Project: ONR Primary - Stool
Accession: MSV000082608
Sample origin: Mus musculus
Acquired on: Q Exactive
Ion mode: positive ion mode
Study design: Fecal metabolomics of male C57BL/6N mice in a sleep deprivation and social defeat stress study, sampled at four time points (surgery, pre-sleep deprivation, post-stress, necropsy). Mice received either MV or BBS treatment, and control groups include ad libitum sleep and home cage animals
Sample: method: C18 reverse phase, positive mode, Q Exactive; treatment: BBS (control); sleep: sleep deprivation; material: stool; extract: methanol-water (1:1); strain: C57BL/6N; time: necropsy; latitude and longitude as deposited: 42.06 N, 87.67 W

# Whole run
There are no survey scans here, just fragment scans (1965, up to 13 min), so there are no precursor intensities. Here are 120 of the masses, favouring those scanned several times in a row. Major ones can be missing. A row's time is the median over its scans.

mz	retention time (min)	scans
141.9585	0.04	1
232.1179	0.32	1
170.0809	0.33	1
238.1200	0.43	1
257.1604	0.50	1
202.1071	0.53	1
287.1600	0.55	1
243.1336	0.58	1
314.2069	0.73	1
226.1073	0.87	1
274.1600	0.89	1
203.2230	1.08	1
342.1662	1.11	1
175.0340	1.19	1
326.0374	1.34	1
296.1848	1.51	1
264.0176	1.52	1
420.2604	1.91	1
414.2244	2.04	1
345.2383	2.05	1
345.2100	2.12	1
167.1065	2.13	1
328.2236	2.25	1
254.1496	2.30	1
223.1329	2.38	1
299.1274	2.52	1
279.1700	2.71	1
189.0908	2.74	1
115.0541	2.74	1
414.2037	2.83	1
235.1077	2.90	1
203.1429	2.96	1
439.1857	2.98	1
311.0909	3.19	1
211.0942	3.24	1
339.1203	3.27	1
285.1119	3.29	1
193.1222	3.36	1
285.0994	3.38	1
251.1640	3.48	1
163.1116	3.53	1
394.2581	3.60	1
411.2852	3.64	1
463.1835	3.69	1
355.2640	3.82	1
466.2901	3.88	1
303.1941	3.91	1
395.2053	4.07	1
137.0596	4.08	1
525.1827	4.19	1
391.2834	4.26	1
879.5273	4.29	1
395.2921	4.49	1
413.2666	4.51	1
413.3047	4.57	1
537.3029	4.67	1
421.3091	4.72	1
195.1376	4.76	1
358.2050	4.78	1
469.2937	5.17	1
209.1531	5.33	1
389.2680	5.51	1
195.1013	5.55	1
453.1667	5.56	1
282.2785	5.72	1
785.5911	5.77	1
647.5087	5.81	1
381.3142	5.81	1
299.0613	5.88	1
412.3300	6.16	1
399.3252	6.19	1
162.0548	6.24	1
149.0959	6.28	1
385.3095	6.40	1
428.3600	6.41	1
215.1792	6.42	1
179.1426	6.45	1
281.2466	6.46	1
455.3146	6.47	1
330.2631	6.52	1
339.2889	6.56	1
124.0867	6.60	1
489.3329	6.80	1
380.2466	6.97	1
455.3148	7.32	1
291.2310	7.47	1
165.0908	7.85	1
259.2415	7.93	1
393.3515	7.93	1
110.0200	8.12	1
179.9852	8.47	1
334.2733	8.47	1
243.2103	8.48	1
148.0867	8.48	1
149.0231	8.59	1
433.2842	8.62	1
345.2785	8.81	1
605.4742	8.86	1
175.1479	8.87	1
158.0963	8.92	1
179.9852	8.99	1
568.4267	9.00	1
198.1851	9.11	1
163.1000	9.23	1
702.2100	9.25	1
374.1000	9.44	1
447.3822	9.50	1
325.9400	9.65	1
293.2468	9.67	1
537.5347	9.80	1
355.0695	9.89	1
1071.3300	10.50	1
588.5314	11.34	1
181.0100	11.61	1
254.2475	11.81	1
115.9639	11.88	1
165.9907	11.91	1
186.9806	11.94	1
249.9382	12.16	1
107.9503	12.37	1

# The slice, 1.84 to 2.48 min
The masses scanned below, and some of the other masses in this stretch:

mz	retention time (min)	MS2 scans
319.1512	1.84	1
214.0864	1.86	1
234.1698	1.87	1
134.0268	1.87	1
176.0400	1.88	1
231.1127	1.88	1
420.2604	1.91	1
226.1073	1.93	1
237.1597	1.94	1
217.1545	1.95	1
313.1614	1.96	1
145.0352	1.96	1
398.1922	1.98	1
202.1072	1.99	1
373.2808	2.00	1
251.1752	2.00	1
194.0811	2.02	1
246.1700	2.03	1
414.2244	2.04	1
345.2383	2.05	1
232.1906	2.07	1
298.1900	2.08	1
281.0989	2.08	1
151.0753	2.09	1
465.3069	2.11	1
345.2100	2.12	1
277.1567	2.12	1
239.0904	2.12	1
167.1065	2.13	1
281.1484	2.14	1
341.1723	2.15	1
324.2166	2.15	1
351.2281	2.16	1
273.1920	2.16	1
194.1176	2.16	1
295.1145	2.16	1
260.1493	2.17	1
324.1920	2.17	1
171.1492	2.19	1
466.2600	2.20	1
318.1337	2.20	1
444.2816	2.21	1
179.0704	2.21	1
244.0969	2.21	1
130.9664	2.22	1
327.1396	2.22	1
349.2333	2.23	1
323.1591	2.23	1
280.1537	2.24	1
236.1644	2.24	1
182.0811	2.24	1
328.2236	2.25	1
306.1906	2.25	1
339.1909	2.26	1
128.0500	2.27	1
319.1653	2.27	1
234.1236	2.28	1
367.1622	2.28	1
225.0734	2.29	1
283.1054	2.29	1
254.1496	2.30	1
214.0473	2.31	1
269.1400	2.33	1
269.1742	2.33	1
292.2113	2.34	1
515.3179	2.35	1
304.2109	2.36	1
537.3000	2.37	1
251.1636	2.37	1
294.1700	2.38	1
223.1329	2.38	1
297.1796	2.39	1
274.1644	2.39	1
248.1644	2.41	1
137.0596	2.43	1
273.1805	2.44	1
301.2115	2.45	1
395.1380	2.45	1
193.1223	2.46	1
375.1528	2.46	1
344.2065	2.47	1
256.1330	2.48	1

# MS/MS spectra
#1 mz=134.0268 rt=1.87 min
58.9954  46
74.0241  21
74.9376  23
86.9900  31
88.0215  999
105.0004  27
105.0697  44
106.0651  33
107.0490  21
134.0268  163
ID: The ion is C4H8NO2S+. Likely class: Carboxylic acids and derivatives.
Peak formulas, by exact mass:
m/z 58.9954 C2H3S+ (C2H5NO2 lost)
m/z 88.0215 C3H6NS+ (CH2O2 lost)
m/z 134.0268 C4H8NO2S+ (precursor)

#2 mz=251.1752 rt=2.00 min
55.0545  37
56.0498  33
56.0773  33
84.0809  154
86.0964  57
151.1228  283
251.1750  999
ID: The ion is C14H23N2O2+.
Ranked candidates for C14H24N2O3 [M+H-H2O]+:
tert-butyl 3-(cyclopropylcarbamoyl)piperidine-1-carboxylate, CC(C)(C)OC(=O)N1CCCC(C(=O)NC2CC2)C1, p=0.16
something else, p=0.84
Peak formulas, by exact mass:
m/z 55.0545 C4H7+
m/z 56.0498 C3H6N+
m/z 84.0809 C5H10N+
m/z 86.0964 C5H12N+
m/z 151.1228 C9H15N2+
m/z 251.1750 C14H23N2O2+ (precursor)

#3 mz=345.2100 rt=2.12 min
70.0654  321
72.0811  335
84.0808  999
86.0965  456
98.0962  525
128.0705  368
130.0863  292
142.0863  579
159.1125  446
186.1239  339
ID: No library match. No formula scored well. Low-mass fragments fit 159.1125 C7H15N2O2+, 142.0863 C7H12NO2+, 130.0863 C6H12NO2+, 128.0705 C6H10NO2+, 98.0962 C6H12N+, 86.0965 C5H12N+, 84.0808 C5H10N+, 72.0811 C4H10N+, 70.0654 C4H8N+. Commonly read as 86.0965 (leucine or isoleucine immonium), 84.0808 (lysine or pipecolate immonium), 70.0654 (proline immonium), though other structures fit.

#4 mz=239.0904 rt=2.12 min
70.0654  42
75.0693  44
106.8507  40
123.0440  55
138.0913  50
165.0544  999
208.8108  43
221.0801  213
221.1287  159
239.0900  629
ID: C12H15O5+; most likely C12H14O5 as [M+H]+. No structure assigned. This scan alone may not settle the call.
Peak formulas, by exact mass:
m/z 123.0440 C7H7O2+
m/z 165.0544 C9H9O3+ (C3H6O2 lost)
m/z 221.0801 C12H13O4+ (H2O lost)
m/z 239.0900 C12H15O5+ (precursor)

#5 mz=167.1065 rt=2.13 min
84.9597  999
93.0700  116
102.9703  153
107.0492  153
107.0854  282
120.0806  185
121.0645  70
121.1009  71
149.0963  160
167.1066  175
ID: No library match. No formula scored well. Mass differences fit H2O to 149.0963, C2H4O2 to 107.0854. Low-mass fragments fit 149.0963 C10H13O+, 121.1009 C9H13+, 121.0645 C8H9O+, 120.0806 C8H10N+, 107.0854 C8H11+, 107.0492 C7H7O+, 93.0700 C7H9+. Commonly read as 120.0806 (phenylalanine immonium), though other structures fit.

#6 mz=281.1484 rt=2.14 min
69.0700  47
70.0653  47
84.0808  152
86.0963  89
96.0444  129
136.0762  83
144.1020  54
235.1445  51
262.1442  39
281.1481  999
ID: Ion formula probably C14H21N2O4+. This scan alone may not settle the call.
Peak formulas, by exact mass:
m/z 69.0700 C5H9+
m/z 70.0653 C4H8N+
m/z 84.0808 C5H10N+
m/z 86.0963 C5H12N+
m/z 96.0444 C5H6NO+
m/z 136.0762 C8H10NO+
m/z 144.1020 C7H14NO2+
m/z 235.1445 C13H19N2O2+ (CH2O2 lost)
m/z 281.1481 C14H21N2O4+ (precursor)

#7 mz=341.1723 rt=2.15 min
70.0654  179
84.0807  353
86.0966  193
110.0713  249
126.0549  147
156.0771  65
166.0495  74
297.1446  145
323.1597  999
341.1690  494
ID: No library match. Formula candidates: C17H21N6O2+, score 0.38. Low-mass fragments fit 126.0549 C6H8NO2+, 110.0713 C5H8N3+, 86.0966 C5H12N+, 84.0807 C5H10N+, 70.0654 C4H8N+. Commonly read as 110.0713 (histidine immonium), 86.0966 (leucine or isoleucine immonium), 84.0807 (lysine or pipecolate immonium), though other structures fit.

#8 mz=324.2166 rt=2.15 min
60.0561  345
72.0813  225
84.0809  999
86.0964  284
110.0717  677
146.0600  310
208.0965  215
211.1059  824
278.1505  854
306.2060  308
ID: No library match. No formula scored well. Mass differences fit H2O to 306.2060. Low-mass fragments fit 86.0964 C5H12N+, 84.0809 C5H10N+, 72.0813 C4H10N+. Commonly read as 86.0964 (leucine or isoleucine immonium), 84.0809 (lysine or pipecolate immonium), though other structures fit.

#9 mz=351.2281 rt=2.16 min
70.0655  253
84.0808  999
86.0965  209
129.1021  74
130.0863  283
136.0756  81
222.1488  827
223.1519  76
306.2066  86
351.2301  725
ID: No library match. Formula candidates: C19H31N2O4+, score 0.50. Top candidate: [M+H]+ of C19H30N2O4. Under C19H31N2O4+: assigned product ions: 306.2066 C18H28NO3+, 222.1488 C13H20NO2+, 136.0756 C8H10NO+, 130.0863 C6H12NO2+, 129.1021 C6H13N2O+, 86.0965 C5H12N+, 84.0808 C5H10N+, 70.0655 C4H8N+.

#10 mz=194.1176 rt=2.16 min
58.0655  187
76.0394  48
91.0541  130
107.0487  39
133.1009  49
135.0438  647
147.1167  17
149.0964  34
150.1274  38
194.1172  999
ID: [M]+ of C11H16NO2; a weak lead is (4-carboxyphenyl)methyl-trimethylazanium, C[N+](C)(C)Cc1ccc(C(=O)O)cc1 or something close to it.
Ranked candidates for C11H16NO2 [M]+:
(4-carboxyphenyl)methyl-trimethylazanium, C[N+](C)(C)Cc1ccc(C(=O)O)cc1, p=0.48
(3-carboxyphenyl)methyl-trimethylazanium, C[N+](C)(C)Cc1cccc(C(=O)O)c1, p=0.06
something else, p=0.46
Peak formulas, by exact mass:
m/z 58.0655 C3H8N+
m/z 76.0394 C2H6NO2+
m/z 91.0541 C7H7+
m/z 107.0487 C7H7O+ (C4H9NO lost)
m/z 133.1009 C10H13+ (CH3NO2 lost)
m/z 135.0438 C8H7O2+ (C3H9N lost)
m/z 149.0964 C10H13O+ (CH3NO lost)
m/z 150.1274 C10H16N+ (CO2 lost)
m/z 194.1172 C11H16NO2+ (precursor)

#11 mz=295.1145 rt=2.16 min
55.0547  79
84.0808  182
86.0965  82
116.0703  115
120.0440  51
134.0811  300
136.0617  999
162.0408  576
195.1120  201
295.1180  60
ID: C11H15N6O4+; most likely C11H14N6O4 as [M+H]+. No structure assigned.
Ranked candidates for C11H14N6O4 [M+H]+:
COC(=O)C(NC(=O)Nc1ncnc2nc[nH]c12)C(C)O (in silico), p=0.21
something else, p=0.79
Peak formulas, by exact mass:
m/z 55.0547 C4H7+
m/z 84.0808 C5H10N+
m/z 86.0965 C5H12N+
m/z 116.0703 C5H10NO2+
m/z 120.0440 C7H6NO+
m/z 134.0811 C5H12NO3+
m/z 136.0617 C5H6N5+
m/z 162.0408 C6H4N5O+
m/z 295.1180 C11H15N6O4+ (precursor)

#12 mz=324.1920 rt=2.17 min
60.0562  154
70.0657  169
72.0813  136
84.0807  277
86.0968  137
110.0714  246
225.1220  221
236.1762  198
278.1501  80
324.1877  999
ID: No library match. No formula scored well. Mass differences fit C2H6O to 278.1501. Low-mass fragments fit 110.0714 C5H8N3+, 86.0968 C5H12N+, 84.0807 C5H10N+, 72.0813 C4H10N+, 70.0657 C4H8N+. Commonly read as 110.0714 (histidine immonium), 86.0968 (leucine or isoleucine immonium), 84.0807 (lysine or pipecolate immonium), though other structures fit.

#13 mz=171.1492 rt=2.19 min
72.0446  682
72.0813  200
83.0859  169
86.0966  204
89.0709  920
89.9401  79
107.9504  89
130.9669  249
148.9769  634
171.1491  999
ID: Tentatively 3-Cyclohexyl-1,1-dimethylurea, CN(C)C(=O)NC1CCCCC1 (C9H18N2O, [M+H]+).
Ranked candidates for C9H18N2O [M+H]+:
3-Cyclohexyl-1,1-dimethylurea, CN(C)C(=O)NC1CCCCC1, p=0.58
something else, p=0.42
Peak formulas, by exact mass:
m/z 72.0446 C3H6NO+ (C6H13N lost)
m/z 72.0813 C4H10N+ (C5H9NO lost)
m/z 83.0859 C6H11+ (C3H8N2O lost)
m/z 86.0966 C5H12N+ (C4H7NO lost)
m/z 89.0709 C3H9N2O+ (C6H10 lost)
m/z 171.1491 C9H19N2O+ (precursor)

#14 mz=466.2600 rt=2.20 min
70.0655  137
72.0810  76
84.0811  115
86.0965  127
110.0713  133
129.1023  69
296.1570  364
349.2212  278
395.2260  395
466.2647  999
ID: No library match. No formula scored well. Low-mass fragments fit 129.1023 C6H13N2O+, 110.0713 C5H8N3+, 86.0965 C5H12N+, 84.0811 C5H10N+, 72.0810 C4H10N+, 70.0655 C4H8N+. Commonly read as 110.0713 (histidine immonium), 86.0965 (leucine or isoleucine immonium), 84.0811 (lysine or pipecolate immonium), though other structures fit.

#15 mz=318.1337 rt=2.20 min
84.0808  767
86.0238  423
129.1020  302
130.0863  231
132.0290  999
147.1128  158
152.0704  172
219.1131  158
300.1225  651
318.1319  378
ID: Ion formula probably C17H20NO5+. This scan alone may not settle the call.
Peak formulas, by exact mass:
m/z 84.0808 C5H10N+
m/z 86.0238 C3H4NO2+
m/z 130.0863 C6H12NO2+
m/z 132.0290 C4H6NO4+
m/z 152.0704 C8H10NO2+
m/z 300.1225 C17H18NO4+ (H2O lost)
m/z 318.1319 C17H20NO5+ (precursor)

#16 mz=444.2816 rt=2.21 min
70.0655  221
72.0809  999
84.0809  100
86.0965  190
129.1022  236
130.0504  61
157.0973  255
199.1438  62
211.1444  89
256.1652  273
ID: C20H38N5O6+; most likely C20H37N5O6 as [M+H]+. No structure assigned. Likely class: Carboxylic acids and derivatives.
Ranked candidates for C20H37N5O6 [M+H]+:
CC(NC(=O)C(NC(=O)C(NC(=O)C(NC(=O)CN)C(C)C)C(C)C)C(C)C)C(=O)O (in silico), p=0.12
CC(NC(=O)C(NC(=O)C(NC(=O)CN)C(C)C)C(C)C)C(=O)NC(C(=O)O)C(C)C (in silico), p=0.03
something else, p=0.85
Peak formulas, by exact mass:
m/z 70.0655 C4H8N+
m/z 72.0809 C4H10N+
m/z 84.0809 C5H10N+
m/z 86.0965 C5H12N+
m/z 129.1022 C6H13N2O+
m/z 130.0504 C5H8NO3+
m/z 157.0973 C7H13N2O2+
m/z 199.1438 C10H19N2O2+
m/z 211.1444 C11H19N2O2+
m/z 256.1652 C12H22N3O3+

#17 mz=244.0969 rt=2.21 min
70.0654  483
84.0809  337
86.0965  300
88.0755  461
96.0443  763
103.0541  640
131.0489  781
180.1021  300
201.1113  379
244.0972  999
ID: Ion formula probably C14H14NO3+. This scan alone may not settle the call.
Peak formulas, by exact mass:
m/z 70.0654 C4H8N+
m/z 96.0443 C5H6NO+
m/z 103.0541 C8H7+
m/z 131.0489 C9H7O+
m/z 244.0972 C14H14NO3+ (precursor)

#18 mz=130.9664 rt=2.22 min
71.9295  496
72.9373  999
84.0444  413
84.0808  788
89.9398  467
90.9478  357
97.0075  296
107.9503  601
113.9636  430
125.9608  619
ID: Reads as inorganic or metal-containing ion.

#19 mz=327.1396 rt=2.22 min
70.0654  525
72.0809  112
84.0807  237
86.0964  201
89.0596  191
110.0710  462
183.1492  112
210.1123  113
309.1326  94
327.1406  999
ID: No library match. Formula candidates: C12H19N6O5+, score 0.10. Low-mass fragments fit 110.0710 C5H8N3+, 89.0596 C4H9O2+, 86.0964 C5H12N+, 84.0807 C5H10N+, 72.0809 C4H10N+, 70.0654 C4H8N+. Commonly read as 110.0710 (histidine immonium), 89.0596 (polyethylene glycol unit), 86.0964 (leucine or isoleucine immonium), though other structures fit.

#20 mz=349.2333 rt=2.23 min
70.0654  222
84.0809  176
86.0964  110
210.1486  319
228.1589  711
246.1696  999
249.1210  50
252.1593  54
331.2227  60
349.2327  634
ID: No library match. Formula candidates: C16H33N2O6+, score 0.30. Low-mass fragments fit 86.0964 C5H12N+, 84.0809 C5H10N+, 70.0654 C4H8N+. Commonly read as 84.0809 (lysine or pipecolate immonium), 70.0654 (proline immonium), though other structures fit.

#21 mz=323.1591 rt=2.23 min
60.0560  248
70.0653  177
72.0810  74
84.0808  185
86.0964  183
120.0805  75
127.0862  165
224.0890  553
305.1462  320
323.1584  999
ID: Ion formula probably C14H24N2NaO5+.
Peak formulas, by exact mass:
m/z 70.0653 C4H8N+
m/z 72.0810 C4H10N+
m/z 84.0808 C5H10N+
m/z 86.0964 C5H12N+
m/z 120.0805 C8H10N+
m/z 127.0862 C6H11N2O+
m/z 224.0890 C9H15NNaO4+ (C5H9NO lost)
m/z 305.1462 C14H22N2NaO4+ (H2O lost)
m/z 323.1584 C14H24N2NaO5+ (precursor)

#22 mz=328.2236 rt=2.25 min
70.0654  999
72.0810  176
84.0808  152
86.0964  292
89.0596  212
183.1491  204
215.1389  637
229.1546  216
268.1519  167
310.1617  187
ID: C16H30N3O4+; most likely C16H29N3O4 as [M+H]+. No structure assigned.
Ranked candidates for C16H29N3O4 [M+H]+:
Ile-Pro-Val, CCC(C)C(N)C(=O)N1CCCC1C(=O)NC(C(=O)O)C(C)C, p=0.13
something else, p=0.87
Peak formulas, by exact mass:
m/z 70.0654 C4H8N+
m/z 72.0810 C4H10N+
m/z 84.0808 C5H10N+
m/z 86.0964 C5H12N+
m/z 183.1491 C10H19N2O+
m/z 215.1389 C10H19N2O3+
m/z 229.1546 C11H21N2O3+ (C5H9NO lost)

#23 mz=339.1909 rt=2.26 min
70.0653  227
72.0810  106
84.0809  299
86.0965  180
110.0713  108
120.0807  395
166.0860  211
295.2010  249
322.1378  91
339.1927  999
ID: Ion formula probably C17H27N2O5+. This ion alone may not settle the call.
Peak formulas, by exact mass:
m/z 70.0653 C4H8N+
m/z 72.0810 C4H10N+
m/z 84.0809 C5H10N+
m/z 86.0965 C5H12N+
m/z 120.0807 C8H10N+
m/z 166.0860 C9H12NO2+
m/z 295.2010 C16H27N2O3+ (CO2 lost)
m/z 339.1927 C17H27N2O5+ (precursor)

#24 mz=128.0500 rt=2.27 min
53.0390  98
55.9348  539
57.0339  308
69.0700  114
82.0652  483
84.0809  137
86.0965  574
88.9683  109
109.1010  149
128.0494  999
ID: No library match. No formula scored well.

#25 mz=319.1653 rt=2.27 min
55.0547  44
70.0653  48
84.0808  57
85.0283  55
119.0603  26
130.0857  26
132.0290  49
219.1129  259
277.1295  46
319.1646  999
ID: Ion formula probably C17H23N2O4+. This scan alone may not settle the call.
Peak formulas, by exact mass:
m/z 55.0547 C4H7+
m/z 70.0653 C4H8N+
m/z 84.0808 C5H10N+
m/z 85.0283 C4H5O2+
m/z 119.0603 C7H7N2+
m/z 130.0857 C6H12NO2+
m/z 132.0290 C4H6NO4+
m/z 219.1129 C12H15N2O2+
m/z 277.1295 C15H19NO4+•
m/z 319.1646 C17H23N2O4+ (precursor)

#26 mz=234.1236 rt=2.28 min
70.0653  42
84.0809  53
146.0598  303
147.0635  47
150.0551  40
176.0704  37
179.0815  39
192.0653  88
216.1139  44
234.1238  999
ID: The ion is C12H16N3O2+. This scan alone may not settle the call.
Peak formulas, by exact mass:
m/z 70.0653 C4H8N+
m/z 84.0809 C5H10N+
m/z 146.0598 C9H8NO+ (C3H8N2O lost)
m/z 150.0551 C8H8NO2+ (C4H8N2 lost)
m/z 176.0704 C10H10NO2+ (C2H6N2 lost)
m/z 179.0815 C9H11N2O2+ (C3H5N lost)
m/z 216.1139 C12H14N3O+ (H2O lost)
m/z 234.1238 C12H16N3O2+ (precursor)

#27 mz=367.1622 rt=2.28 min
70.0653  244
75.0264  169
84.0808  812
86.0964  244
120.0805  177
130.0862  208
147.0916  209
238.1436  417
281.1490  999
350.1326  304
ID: The ion is C16H23N4O6+. This scan alone may not settle the call.
Peak formulas, by exact mass:
m/z 70.0653 C4H8N+
m/z 84.0808 C5H10N+
m/z 86.0964 C5H12N+
m/z 120.0805 C8H10N+
m/z 130.0862 C6H12NO2+
m/z 147.0916 C9H11N2+
m/z 238.1436 C13H20NO3+
m/z 281.1490 C14H21N2O4+ (C2H2N2O2 lost)

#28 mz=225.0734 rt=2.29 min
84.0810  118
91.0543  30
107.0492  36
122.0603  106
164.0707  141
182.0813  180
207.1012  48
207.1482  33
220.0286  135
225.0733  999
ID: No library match. No formula scored well. Low-mass fragments fit 122.0603 C7H8NO+.

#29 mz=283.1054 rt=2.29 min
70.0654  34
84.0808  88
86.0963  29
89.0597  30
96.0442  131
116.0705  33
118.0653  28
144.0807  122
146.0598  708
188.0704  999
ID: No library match. No formula scored well. Low-mass fragments fit 144.0807 C10H10N+, 96.0442 C5H6NO+, 84.0808 C5H10N+.

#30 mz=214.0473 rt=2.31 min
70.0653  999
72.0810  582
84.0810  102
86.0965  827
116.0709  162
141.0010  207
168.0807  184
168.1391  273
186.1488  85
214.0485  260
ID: Ion formula probably C10H9NNaO3+. This ion alone may not settle the call. Much of the strong signal is not assigned to this ion.

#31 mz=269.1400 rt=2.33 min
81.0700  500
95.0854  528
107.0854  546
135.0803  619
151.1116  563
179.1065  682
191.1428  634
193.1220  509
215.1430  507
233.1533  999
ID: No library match. No formula scored well. Low-mass fragments fit 151.1116 C10H15O+, 135.0803 C9H11O+, 107.0854 C8H11+, 95.0854 C7H11+, 81.0700 C6H9+.

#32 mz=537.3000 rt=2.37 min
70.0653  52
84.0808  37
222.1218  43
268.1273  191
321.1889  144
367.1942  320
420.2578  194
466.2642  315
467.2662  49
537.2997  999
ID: C23H42N6NaO7+; most likely C23H42N6O7 as [M+Na]+. No structure assigned.
Peak formulas, by exact mass:
m/z 70.0653 C4H8N+
m/z 84.0808 C5H10N+
m/z 222.1218 C9H17N3NaO2+
m/z 268.1273 C10H19N3NaO4+
m/z 420.2578 C19H35N5NaO4+
m/z 537.2997 C23H42N6NaO7+ (precursor)

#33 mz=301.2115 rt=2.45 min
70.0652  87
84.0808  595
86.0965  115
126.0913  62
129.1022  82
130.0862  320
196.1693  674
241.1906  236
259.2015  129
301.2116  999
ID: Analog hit: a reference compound | CCCCCCNCCCCC(NC(C)=O)C(=O)O | [M+H]+ | delta +27.9949 | +CO. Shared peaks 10, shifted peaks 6. That gives C15H28N2O4 ([M+H]+). The formula is firmer than the structure.
Peak formulas, by exact mass:
m/z 84.0808 C5H10N+
m/z 86.0965 C5H12N+
m/z 126.0913 C7H12NO+
m/z 129.1022 C6H13N2O+
m/z 130.0862 C6H12NO2+
m/z 196.1693 C12H22NO+
m/z 241.1906 C13H25N2O2+ (C2H4O2 lost)
m/z 259.2015 C13H27N2O3+ (C2H2O lost)
m/z 301.2116 C15H29N2O4+ (precursor)

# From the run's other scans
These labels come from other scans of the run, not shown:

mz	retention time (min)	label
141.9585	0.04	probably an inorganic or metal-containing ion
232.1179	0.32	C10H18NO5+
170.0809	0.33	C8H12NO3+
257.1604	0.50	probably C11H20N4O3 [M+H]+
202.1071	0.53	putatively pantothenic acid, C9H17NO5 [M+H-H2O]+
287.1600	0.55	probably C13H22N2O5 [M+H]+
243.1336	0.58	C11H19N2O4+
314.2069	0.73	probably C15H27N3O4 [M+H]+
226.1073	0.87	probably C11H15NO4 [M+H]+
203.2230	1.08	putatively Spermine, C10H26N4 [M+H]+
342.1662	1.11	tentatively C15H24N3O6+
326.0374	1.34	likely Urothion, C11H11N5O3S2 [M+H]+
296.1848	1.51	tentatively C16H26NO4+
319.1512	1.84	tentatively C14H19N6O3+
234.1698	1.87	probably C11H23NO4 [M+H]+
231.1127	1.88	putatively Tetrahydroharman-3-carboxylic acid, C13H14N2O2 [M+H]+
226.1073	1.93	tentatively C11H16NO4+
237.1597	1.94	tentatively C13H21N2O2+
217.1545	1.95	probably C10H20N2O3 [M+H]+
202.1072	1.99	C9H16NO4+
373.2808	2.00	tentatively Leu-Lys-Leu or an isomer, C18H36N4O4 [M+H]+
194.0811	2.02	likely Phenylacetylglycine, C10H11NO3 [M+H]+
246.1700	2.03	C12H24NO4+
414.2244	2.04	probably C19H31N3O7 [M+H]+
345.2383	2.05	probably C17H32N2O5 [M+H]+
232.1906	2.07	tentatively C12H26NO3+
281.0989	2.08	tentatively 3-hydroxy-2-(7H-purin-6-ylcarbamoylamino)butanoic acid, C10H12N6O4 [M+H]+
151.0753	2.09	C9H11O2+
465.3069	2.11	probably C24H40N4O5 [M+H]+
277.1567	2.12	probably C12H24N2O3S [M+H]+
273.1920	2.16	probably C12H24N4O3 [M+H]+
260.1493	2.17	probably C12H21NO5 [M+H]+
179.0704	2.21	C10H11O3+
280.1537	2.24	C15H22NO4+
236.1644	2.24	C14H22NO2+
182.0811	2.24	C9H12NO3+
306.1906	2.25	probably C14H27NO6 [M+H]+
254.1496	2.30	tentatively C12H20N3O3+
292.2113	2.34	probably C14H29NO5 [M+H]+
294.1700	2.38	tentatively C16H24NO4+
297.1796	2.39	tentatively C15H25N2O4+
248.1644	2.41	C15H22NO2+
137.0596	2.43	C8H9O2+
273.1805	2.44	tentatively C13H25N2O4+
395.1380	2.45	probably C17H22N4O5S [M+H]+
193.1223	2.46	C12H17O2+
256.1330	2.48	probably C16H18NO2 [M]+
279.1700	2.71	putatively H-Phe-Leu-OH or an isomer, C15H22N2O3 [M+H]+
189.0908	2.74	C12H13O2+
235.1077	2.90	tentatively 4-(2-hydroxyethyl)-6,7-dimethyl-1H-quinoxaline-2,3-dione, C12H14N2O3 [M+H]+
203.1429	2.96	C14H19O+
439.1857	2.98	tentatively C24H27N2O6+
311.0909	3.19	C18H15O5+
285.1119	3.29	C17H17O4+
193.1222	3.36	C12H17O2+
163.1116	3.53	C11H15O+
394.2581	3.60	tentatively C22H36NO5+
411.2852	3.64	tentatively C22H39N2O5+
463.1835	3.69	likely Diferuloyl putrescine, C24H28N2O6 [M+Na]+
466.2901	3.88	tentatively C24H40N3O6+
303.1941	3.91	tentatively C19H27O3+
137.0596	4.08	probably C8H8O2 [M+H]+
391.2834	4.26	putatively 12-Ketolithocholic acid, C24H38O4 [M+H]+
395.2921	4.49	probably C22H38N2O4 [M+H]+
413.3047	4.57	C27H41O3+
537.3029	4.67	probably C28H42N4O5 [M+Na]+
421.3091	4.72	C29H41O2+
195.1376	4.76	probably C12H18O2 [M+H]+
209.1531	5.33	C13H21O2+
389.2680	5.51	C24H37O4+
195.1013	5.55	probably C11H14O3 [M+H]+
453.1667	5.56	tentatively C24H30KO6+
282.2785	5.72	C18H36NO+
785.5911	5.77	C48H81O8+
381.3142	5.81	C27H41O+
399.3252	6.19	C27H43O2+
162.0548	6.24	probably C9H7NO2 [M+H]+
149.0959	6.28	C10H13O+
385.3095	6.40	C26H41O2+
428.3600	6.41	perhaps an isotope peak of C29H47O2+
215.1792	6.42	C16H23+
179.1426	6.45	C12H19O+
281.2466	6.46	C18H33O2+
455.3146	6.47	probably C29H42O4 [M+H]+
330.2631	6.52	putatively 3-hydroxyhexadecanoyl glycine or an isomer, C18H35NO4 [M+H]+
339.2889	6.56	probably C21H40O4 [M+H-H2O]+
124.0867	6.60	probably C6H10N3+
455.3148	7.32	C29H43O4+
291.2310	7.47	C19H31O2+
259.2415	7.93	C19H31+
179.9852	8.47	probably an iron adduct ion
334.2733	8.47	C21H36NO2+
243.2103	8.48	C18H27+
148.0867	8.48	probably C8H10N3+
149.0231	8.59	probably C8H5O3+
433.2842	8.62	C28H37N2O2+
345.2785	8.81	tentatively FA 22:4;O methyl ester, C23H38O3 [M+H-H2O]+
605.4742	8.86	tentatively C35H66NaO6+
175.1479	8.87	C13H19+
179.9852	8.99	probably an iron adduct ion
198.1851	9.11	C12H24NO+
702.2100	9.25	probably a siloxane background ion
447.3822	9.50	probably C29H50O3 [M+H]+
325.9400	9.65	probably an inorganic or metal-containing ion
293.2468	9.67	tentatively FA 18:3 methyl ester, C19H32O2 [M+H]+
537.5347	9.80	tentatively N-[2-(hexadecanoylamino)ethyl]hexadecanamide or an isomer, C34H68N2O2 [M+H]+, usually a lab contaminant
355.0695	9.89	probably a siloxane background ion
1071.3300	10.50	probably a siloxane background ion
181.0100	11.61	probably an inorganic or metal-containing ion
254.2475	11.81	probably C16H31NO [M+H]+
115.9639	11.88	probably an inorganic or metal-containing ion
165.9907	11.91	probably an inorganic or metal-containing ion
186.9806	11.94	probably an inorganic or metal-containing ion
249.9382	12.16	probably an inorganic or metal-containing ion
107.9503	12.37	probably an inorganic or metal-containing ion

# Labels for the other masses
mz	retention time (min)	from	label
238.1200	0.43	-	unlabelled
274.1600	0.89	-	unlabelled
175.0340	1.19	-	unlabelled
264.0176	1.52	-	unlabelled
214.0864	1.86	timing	probably [M+H-NH3]+ of the molecule that gives 231.1127 (putatively Tetrahydroharman-3-carboxylic acid)
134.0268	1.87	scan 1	C4H8NO2S+
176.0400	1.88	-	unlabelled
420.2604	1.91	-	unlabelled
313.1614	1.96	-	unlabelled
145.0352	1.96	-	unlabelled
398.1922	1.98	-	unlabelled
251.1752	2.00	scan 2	C14H23N2O2+
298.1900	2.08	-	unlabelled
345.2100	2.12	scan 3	unlabelled
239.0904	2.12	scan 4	probably C12H14O5 [M+H]+
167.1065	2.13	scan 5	unlabelled
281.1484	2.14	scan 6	tentatively C14H21N2O4+
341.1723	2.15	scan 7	unlabelled
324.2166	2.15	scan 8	unlabelled
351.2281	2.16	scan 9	unlabelled
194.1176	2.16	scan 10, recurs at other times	tentatively (4-carboxyphenyl)methyl-trimethylazanium or an isomer, C11H16NO2 [M]+, usually a lab contaminant (perhaps background, or a peak's tail)
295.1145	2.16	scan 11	probably C11H14N6O4 [M+H]+
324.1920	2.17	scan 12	unlabelled
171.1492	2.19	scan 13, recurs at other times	tentatively 3-Cyclohexyl-1,1-dimethylurea, C9H18N2O [M+H]+ (perhaps background, or a peak's tail)
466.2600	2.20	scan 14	unlabelled
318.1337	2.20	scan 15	tentatively C17H20NO5+
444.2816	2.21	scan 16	probably C20H37N5O6 [M+H]+
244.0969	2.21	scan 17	tentatively C14H14NO3+
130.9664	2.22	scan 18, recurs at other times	probably an inorganic or metal-containing ion (perhaps background, or a peak's tail)
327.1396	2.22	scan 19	unlabelled
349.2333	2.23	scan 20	unlabelled
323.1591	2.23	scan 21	tentatively C14H24N2NaO5+
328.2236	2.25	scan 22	probably C16H29N3O4 [M+H]+
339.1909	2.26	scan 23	tentatively C17H27N2O5+
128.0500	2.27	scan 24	unlabelled
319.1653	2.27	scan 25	tentatively C17H23N2O4+
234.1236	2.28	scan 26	probably C12H16N3O2+
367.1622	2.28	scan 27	probably C16H23N4O6+
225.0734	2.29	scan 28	unlabelled
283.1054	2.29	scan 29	unlabelled
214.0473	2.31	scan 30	tentatively C10H9NNaO3+ (the spectrum may be mixed)
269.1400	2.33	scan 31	unlabelled
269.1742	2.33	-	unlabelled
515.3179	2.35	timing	probably [M+H]+ of the molecule that gives 537.3000 (C23H42N6O7)
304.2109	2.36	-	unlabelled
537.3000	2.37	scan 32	probably C23H42N6O7 [M+Na]+
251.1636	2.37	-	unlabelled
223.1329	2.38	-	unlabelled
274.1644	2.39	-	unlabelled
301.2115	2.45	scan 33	probably C15H28N2O4 [M+H]+
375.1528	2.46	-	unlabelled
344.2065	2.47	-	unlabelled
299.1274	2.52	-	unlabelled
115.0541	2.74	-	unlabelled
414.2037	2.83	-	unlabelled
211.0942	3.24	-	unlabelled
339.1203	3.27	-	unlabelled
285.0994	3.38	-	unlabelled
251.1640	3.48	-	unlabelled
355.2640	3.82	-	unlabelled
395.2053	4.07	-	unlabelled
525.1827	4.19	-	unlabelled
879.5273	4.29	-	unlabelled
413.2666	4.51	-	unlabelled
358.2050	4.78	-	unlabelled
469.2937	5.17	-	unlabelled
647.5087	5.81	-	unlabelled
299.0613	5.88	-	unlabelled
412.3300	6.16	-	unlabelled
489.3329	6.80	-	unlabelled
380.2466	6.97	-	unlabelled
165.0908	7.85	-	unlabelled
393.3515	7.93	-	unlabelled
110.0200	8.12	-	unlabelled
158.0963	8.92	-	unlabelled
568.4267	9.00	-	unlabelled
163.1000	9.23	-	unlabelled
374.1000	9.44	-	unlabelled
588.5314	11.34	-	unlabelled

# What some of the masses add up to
- At 1.88 min, 2 masses probably come from one molecule, putatively Tetrahydroharman-3-carboxylic acid (C13H14N2O2): 231.1127 [M+H]+ and 214.0864 [M+H-NH3]+.
- At 2.37 min, 2 masses probably come from one molecule, C23H42N6O7: 537.3000 [M+Na]+ and 515.3179 [M+H]+.